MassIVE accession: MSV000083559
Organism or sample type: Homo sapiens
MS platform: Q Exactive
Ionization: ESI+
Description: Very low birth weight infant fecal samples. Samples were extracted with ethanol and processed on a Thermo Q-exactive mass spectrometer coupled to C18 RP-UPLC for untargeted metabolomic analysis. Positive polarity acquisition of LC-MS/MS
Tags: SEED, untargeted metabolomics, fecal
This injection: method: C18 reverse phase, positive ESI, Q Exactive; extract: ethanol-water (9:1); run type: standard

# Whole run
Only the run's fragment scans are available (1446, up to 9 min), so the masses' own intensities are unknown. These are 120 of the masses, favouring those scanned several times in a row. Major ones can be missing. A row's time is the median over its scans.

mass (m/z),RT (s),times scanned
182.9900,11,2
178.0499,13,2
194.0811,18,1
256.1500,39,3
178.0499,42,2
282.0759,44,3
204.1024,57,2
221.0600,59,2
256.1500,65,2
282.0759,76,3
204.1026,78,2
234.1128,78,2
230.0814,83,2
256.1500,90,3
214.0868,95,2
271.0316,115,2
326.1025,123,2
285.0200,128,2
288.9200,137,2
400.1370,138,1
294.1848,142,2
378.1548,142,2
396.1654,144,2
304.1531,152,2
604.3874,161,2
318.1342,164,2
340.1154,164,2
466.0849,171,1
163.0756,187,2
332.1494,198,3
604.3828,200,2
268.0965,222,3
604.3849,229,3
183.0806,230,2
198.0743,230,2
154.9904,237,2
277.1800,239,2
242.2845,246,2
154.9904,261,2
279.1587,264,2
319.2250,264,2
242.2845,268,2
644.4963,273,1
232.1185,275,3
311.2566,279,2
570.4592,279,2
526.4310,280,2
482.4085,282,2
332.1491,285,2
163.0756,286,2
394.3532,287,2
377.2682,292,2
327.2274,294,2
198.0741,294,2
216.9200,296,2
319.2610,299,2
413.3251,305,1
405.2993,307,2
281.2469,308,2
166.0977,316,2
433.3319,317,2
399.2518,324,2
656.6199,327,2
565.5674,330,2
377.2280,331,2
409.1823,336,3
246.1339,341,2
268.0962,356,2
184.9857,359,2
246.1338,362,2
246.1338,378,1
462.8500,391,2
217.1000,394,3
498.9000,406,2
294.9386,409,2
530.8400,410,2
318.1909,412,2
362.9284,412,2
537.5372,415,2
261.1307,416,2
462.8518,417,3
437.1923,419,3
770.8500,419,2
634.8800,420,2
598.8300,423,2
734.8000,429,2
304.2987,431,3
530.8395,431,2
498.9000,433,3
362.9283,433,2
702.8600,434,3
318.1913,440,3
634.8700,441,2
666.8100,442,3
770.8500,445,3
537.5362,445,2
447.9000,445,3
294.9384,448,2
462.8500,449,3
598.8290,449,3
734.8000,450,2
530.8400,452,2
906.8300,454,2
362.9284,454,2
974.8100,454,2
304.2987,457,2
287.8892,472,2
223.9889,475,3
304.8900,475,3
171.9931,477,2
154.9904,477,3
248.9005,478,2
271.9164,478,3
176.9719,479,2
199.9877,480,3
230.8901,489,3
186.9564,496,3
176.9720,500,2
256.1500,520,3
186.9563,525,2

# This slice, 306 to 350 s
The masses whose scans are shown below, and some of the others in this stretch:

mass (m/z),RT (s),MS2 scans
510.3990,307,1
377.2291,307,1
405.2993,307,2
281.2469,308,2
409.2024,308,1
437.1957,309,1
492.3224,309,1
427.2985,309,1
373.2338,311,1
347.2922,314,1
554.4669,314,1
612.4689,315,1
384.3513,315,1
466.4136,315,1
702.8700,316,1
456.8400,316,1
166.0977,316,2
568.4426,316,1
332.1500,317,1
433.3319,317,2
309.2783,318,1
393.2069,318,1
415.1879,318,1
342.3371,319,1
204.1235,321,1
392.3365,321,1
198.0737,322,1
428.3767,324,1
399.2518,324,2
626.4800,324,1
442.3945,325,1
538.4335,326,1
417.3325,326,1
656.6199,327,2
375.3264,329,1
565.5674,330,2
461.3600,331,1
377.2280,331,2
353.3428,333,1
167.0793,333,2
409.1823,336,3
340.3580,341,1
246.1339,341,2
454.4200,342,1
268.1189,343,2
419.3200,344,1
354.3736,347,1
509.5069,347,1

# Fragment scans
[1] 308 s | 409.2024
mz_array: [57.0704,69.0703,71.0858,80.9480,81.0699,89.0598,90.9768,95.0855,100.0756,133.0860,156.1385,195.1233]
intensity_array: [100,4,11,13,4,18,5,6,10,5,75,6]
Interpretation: Best ion formula, uncertain: C18H37N2O2S3+. A better scan would help confirm this. (p = 0.61).
Candidates for C18H36N2O2S3 [M+H]+, with the chance of each: S-(dibutylcarbamoyldisulfanyl) N,N-dibutylcarbamothioate, CCCCN(CCCC)C(=O)SSSC(=O)N(CCCC)CCCC, p=34% | none of these, p=66%
Annotated peaks: m/z 57.0704 C4H9+ | m/z 69.0703 C5H9+ | m/z 71.0858 C5H11+ | m/z 81.0699 C6H9+ | m/z 95.0855 C7H11+ | m/z 100.0756 C5H10NO+ | m/z 156.1385 C9H18NO+

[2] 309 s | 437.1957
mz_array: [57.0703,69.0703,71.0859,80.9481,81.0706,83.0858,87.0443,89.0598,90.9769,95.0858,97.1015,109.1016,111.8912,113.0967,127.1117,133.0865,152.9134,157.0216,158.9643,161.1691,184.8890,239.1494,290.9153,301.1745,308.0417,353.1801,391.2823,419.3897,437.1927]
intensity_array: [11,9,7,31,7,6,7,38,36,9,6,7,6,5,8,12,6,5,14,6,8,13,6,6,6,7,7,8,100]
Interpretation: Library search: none. Formula: undetermined. By mass alone: 133.0865 C6H13O3+, 113.0967 C7H13O+, 109.1016 C8H13+, 97.1015 C7H13+, 95.0858 C7H11+, 89.0598 C4H9O2+, 87.0443 C4H7O2+, 83.0858 C6H11+, 81.0706 C6H9+, 71.0859 C5H11+, 69.0703 C5H9+, 57.0703 C4H9+.

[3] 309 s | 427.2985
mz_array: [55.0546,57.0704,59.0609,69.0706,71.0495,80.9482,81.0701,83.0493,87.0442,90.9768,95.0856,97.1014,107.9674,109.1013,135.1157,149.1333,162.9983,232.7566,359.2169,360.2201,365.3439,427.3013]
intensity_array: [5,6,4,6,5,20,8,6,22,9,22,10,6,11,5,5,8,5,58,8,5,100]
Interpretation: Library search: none. Formula: undetermined. By mass alone: 149.1333 C11H17+, 109.1013 C8H13+, 97.1014 C7H13+, 95.0856 C7H11+, 87.0442 C4H7O2+, 81.0701 C6H9+, 69.0706 C5H9+, 59.0609 C2H7N2+, 57.0704 C4H9+, 55.0546 C4H7+.

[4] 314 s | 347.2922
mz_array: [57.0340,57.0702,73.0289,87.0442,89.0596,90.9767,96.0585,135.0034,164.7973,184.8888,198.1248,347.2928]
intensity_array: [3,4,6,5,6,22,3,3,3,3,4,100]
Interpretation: The ion is C21H40NaO2+. Another ion of the same compound would help confirm this.

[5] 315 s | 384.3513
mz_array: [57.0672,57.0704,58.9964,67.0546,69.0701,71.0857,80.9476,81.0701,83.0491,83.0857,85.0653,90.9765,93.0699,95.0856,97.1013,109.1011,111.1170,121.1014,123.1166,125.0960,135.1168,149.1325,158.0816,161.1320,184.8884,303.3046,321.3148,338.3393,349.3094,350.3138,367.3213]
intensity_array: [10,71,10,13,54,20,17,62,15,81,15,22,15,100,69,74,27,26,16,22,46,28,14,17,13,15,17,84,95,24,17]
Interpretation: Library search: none. Formula: undetermined. By mass alone: 149.1325 C11H17+, 135.1168 C10H15+, 123.1166 C9H15+, 121.1014 C9H13+, 111.1170 C8H15+, 109.1011 C8H13+, 97.1013 C7H13+, 95.0856 C7H11+, 93.0699 C7H9+, 85.0653 C5H9O+, 83.0857 C6H11+, 81.0701 C6H9+, 71.0857 C5H11+, 69.0701 C5H9+, 67.0546 C5H7+, 57.0704 C4H9+.

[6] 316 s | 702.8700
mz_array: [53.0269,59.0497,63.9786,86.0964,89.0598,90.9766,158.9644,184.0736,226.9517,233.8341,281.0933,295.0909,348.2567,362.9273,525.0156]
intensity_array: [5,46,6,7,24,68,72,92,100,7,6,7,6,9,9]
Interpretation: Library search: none. Formula: undetermined. By mass alone: 89.0598 C4H9O2+, 86.0964 C5H12N+, 59.0497 C3H7O+.

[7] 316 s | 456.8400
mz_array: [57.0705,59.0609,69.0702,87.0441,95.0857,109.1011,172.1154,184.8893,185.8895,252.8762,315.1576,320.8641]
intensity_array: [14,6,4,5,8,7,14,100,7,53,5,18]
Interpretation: Likely inorganic or metal-containing ion. (p = 0.80)

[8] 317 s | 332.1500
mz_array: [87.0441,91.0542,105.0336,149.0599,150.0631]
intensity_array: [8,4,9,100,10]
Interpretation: [M+NH4]+ of C18H18O5; best candidate, uncertain: Diethylene glycol dibenzoate, O=C(OCCOCCOC(=O)c1ccccc1)c1ccccc1. (p = 0.69). Likely class: Benzene and substituted derivatives.
Candidates for C18H18O5 [M+NH4]+, with the chance of each: Diethylene glycol dibenzoate, O=C(OCCOCCOC(=O)c1ccccc1)c1ccccc1, p=69% | none of these, p=31%
Annotated peaks: m/z 87.0441 C4H7O2+ | m/z 91.0542 C7H7+ | m/z 105.0336 C7H5O+ | m/z 149.0599 C9H9O2+

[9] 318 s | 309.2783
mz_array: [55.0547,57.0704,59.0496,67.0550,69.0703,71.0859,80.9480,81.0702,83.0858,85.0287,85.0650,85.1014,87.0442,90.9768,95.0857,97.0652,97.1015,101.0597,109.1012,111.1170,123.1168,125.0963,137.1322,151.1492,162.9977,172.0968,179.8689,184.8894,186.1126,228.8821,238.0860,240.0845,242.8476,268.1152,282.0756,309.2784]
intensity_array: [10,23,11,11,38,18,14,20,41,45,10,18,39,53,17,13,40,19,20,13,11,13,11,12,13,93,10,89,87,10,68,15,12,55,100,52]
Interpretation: Best ion formula, uncertain: C20H37O2+.

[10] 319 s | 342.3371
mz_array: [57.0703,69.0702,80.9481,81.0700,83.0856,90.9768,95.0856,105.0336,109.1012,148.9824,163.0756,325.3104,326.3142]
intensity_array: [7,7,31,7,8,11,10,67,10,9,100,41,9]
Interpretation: The ion is C21H44NO2+.

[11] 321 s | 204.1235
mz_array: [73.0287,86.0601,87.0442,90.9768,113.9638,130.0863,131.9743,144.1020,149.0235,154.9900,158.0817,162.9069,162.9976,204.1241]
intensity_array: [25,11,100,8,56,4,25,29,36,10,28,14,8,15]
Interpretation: Best ion formula, uncertain: C9H18NO4+. (p = 0.82).
Annotated peaks: m/z 73.0287 C3H5O2+ | m/z 86.0601 C4H8NO+ | m/z 87.0442 C4H7O2+ | m/z 130.0863 C6H12NO2+ | m/z 144.1020 C7H14NO2+ | m/z 158.0817 C7H12NO3+ | m/z 204.1241 C9H18NO4+ (precursor)

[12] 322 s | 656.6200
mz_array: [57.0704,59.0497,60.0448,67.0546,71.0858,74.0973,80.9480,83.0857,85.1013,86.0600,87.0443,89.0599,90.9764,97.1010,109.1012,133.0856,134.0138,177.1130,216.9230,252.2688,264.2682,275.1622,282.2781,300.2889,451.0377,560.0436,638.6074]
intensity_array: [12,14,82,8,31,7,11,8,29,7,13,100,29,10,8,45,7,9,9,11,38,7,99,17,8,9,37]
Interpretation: Probably Cer 40:0;O4, C40H81NO5, as [M+H]+. (p = 0.88).
Annotated peaks: m/z 57.0704 C4H9+ | m/z 59.0497 C3H7O+ | m/z 60.0448 C2H6NO+ | m/z 67.0546 C5H7+ | m/z 71.0858 C5H11+ | m/z 74.0973 C4H12N+ | m/z 83.0857 C6H11+ | m/z 85.1013 C6H13+ | m/z 86.0600 C4H8NO+ | m/z 87.0443 C4H7O2+ | m/z 97.1010 C7H13+ | m/z 109.1012 C8H13+ | m/z 252.2688 C17H34N+ | m/z 264.2682 C18H34N+ | m/z 282.2781 C18H36NO+ | m/z 300.2889 C18H38NO2+ | m/z 638.6074 C40H80NO4+

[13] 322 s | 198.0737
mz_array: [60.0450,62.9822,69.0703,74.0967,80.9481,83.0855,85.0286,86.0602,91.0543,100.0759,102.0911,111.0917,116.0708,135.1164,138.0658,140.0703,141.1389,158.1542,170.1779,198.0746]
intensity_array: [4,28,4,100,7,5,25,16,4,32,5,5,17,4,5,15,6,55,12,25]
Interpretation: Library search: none. Formula: undetermined. By mass alone: 116.0708 C5H10NO2+, 86.0602 C4H8NO+, 85.0286 C4H5O2+, 74.0967 C4H12N+.

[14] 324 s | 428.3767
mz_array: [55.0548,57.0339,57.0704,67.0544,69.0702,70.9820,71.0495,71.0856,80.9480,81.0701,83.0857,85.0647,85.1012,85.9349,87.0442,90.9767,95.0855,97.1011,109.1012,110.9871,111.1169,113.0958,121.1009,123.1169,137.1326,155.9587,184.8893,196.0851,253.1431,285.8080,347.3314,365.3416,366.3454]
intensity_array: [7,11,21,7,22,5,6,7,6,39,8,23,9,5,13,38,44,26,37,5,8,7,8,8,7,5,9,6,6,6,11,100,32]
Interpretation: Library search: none. Formula: undetermined. By mass alone: 137.1326 C10H17+, 123.1169 C9H15+, 121.1009 C9H13+, 111.1169 C8H15+, 109.1012 C8H13+, 97.1011 C7H13+, 95.0855 C7H11+, 87.0442 C4H7O2+, 85.1012 C6H13+, 83.0857 C6H11+, 81.0701 C6H9+, 71.0856 C5H11+, 69.0702 C5H9+, 67.0544 C5H7+, 57.0704 C4H9+, 57.0339 C3H5O+, 55.0548 C4H7+.

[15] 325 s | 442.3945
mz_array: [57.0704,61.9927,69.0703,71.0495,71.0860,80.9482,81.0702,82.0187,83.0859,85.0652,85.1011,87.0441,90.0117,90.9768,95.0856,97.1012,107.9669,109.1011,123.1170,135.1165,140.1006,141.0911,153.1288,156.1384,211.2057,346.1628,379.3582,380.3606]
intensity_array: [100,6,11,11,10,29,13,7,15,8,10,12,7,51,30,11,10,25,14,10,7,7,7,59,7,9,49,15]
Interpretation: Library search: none. Formula: undetermined. By mass alone: 135.1165 C10H15+, 123.1170 C9H15+, 109.1011 C8H13+, 97.1012 C7H13+, 95.0856 C7H11+, 87.0441 C4H7O2+, 85.1011 C6H13+, 83.0859 C6H11+, 81.0702 C6H9+, 71.0860 C5H11+, 69.0703 C5H9+, 57.0704 C4H9+.

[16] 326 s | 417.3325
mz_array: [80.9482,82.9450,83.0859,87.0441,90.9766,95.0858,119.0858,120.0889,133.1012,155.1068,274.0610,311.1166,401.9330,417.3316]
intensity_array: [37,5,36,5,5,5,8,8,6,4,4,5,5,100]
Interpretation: Best ion formula, uncertain: C25H46NaO3+. Another ion of the same compound would help confirm this.

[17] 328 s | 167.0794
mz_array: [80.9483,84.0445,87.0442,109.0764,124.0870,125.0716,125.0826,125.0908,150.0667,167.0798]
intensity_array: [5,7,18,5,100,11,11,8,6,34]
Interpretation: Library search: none. Formula: undetermined. By mass alone: 125.0716 C6H9N2O+, 87.0442 C4H7O2+, 84.0445 C4H6NO+.

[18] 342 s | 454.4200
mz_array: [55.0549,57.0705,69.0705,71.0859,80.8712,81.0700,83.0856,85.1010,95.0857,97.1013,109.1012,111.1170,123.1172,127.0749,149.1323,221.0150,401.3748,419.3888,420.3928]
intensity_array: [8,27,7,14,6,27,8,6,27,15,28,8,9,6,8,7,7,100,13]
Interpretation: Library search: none. Formula: undetermined. By mass alone: 149.1323 C11H17+, 123.1172 C9H15+, 111.1170 C8H15+, 109.1012 C8H13+, 97.1013 C7H13+, 95.0857 C7H11+, 85.1010 C6H13+, 83.0856 C6H11+, 81.0700 C6H9+, 71.0859 C5H11+, 69.0705 C5H9+, 57.0705 C4H9+, 55.0549 C4H7+.

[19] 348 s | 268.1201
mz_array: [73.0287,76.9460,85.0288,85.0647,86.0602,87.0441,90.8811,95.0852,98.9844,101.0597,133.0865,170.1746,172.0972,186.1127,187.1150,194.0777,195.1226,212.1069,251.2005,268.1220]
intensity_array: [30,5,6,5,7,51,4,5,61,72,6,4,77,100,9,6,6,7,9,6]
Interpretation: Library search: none. Formula candidates: C10H22NO5S+, score 0.21. By mass alone: 133.0865 C6H13O3+, 87.0441 C4H7O2+, 86.0602 C4H8NO+, 85.0288 C4H5O2+, 73.0287 C3H5O2+.

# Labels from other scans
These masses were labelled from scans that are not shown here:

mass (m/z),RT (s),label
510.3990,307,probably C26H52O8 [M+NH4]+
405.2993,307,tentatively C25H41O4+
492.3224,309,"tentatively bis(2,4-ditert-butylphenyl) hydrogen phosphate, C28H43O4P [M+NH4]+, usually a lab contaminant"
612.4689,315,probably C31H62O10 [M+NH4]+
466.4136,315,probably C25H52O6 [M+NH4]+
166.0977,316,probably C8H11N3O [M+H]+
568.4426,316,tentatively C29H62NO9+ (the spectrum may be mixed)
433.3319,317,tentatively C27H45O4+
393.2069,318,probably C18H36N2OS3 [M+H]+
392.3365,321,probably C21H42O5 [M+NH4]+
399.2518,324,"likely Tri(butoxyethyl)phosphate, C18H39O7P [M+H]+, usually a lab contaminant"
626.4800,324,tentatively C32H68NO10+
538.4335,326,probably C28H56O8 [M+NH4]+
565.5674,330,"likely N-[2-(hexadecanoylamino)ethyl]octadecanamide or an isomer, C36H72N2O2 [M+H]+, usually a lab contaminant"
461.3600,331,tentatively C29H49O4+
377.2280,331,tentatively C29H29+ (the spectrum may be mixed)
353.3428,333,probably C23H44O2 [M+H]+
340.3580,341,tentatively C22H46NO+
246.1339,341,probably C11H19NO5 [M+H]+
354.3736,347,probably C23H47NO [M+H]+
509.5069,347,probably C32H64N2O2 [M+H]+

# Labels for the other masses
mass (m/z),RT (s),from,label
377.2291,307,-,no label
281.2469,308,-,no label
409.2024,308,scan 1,tentatively C18H37N2O2S3+
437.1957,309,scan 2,no label
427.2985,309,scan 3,no label
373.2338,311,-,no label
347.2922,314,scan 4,probably C21H40NaO2+
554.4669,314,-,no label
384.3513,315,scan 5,no label
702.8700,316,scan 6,no label
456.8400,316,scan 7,probably an inorganic or metal-containing ion
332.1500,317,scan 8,"tentatively Diethylene glycol dibenzoate, C18H18O5 [M+NH4]+, usually a lab contaminant"
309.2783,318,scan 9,tentatively C20H37O2+
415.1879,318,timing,probably [M+Na]+ of the molecule that gives 393.2069 (C18H36N2OS3)
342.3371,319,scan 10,probably C21H44NO2+
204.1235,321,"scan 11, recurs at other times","tentatively C9H18NO4+ (perhaps background, or a peak's tail)"
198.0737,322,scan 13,no label
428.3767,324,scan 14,no label
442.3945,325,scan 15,no label
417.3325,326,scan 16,tentatively C25H46NaO3+
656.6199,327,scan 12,"likely Cer 40:0;O4, C40H81NO5 [M+H]+"
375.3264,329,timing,probably [M+Na]+ of the molecule that gives 353.3428 (C23H44O2)
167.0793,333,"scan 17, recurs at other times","no label (perhaps background, or a peak's tail)"
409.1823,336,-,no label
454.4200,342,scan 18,no label
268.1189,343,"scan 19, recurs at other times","no label (perhaps background, or a peak's tail)"
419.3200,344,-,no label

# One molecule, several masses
- At 318 s, 2 masses probably come from one molecule, C18H36N2OS3: 393.2069 [M+H]+ and 415.1879 [M+Na]+.
- At 333 s, 2 masses probably come from one molecule, C23H44O2: 353.3428 [M+H]+ and 375.3264 [M+Na]+.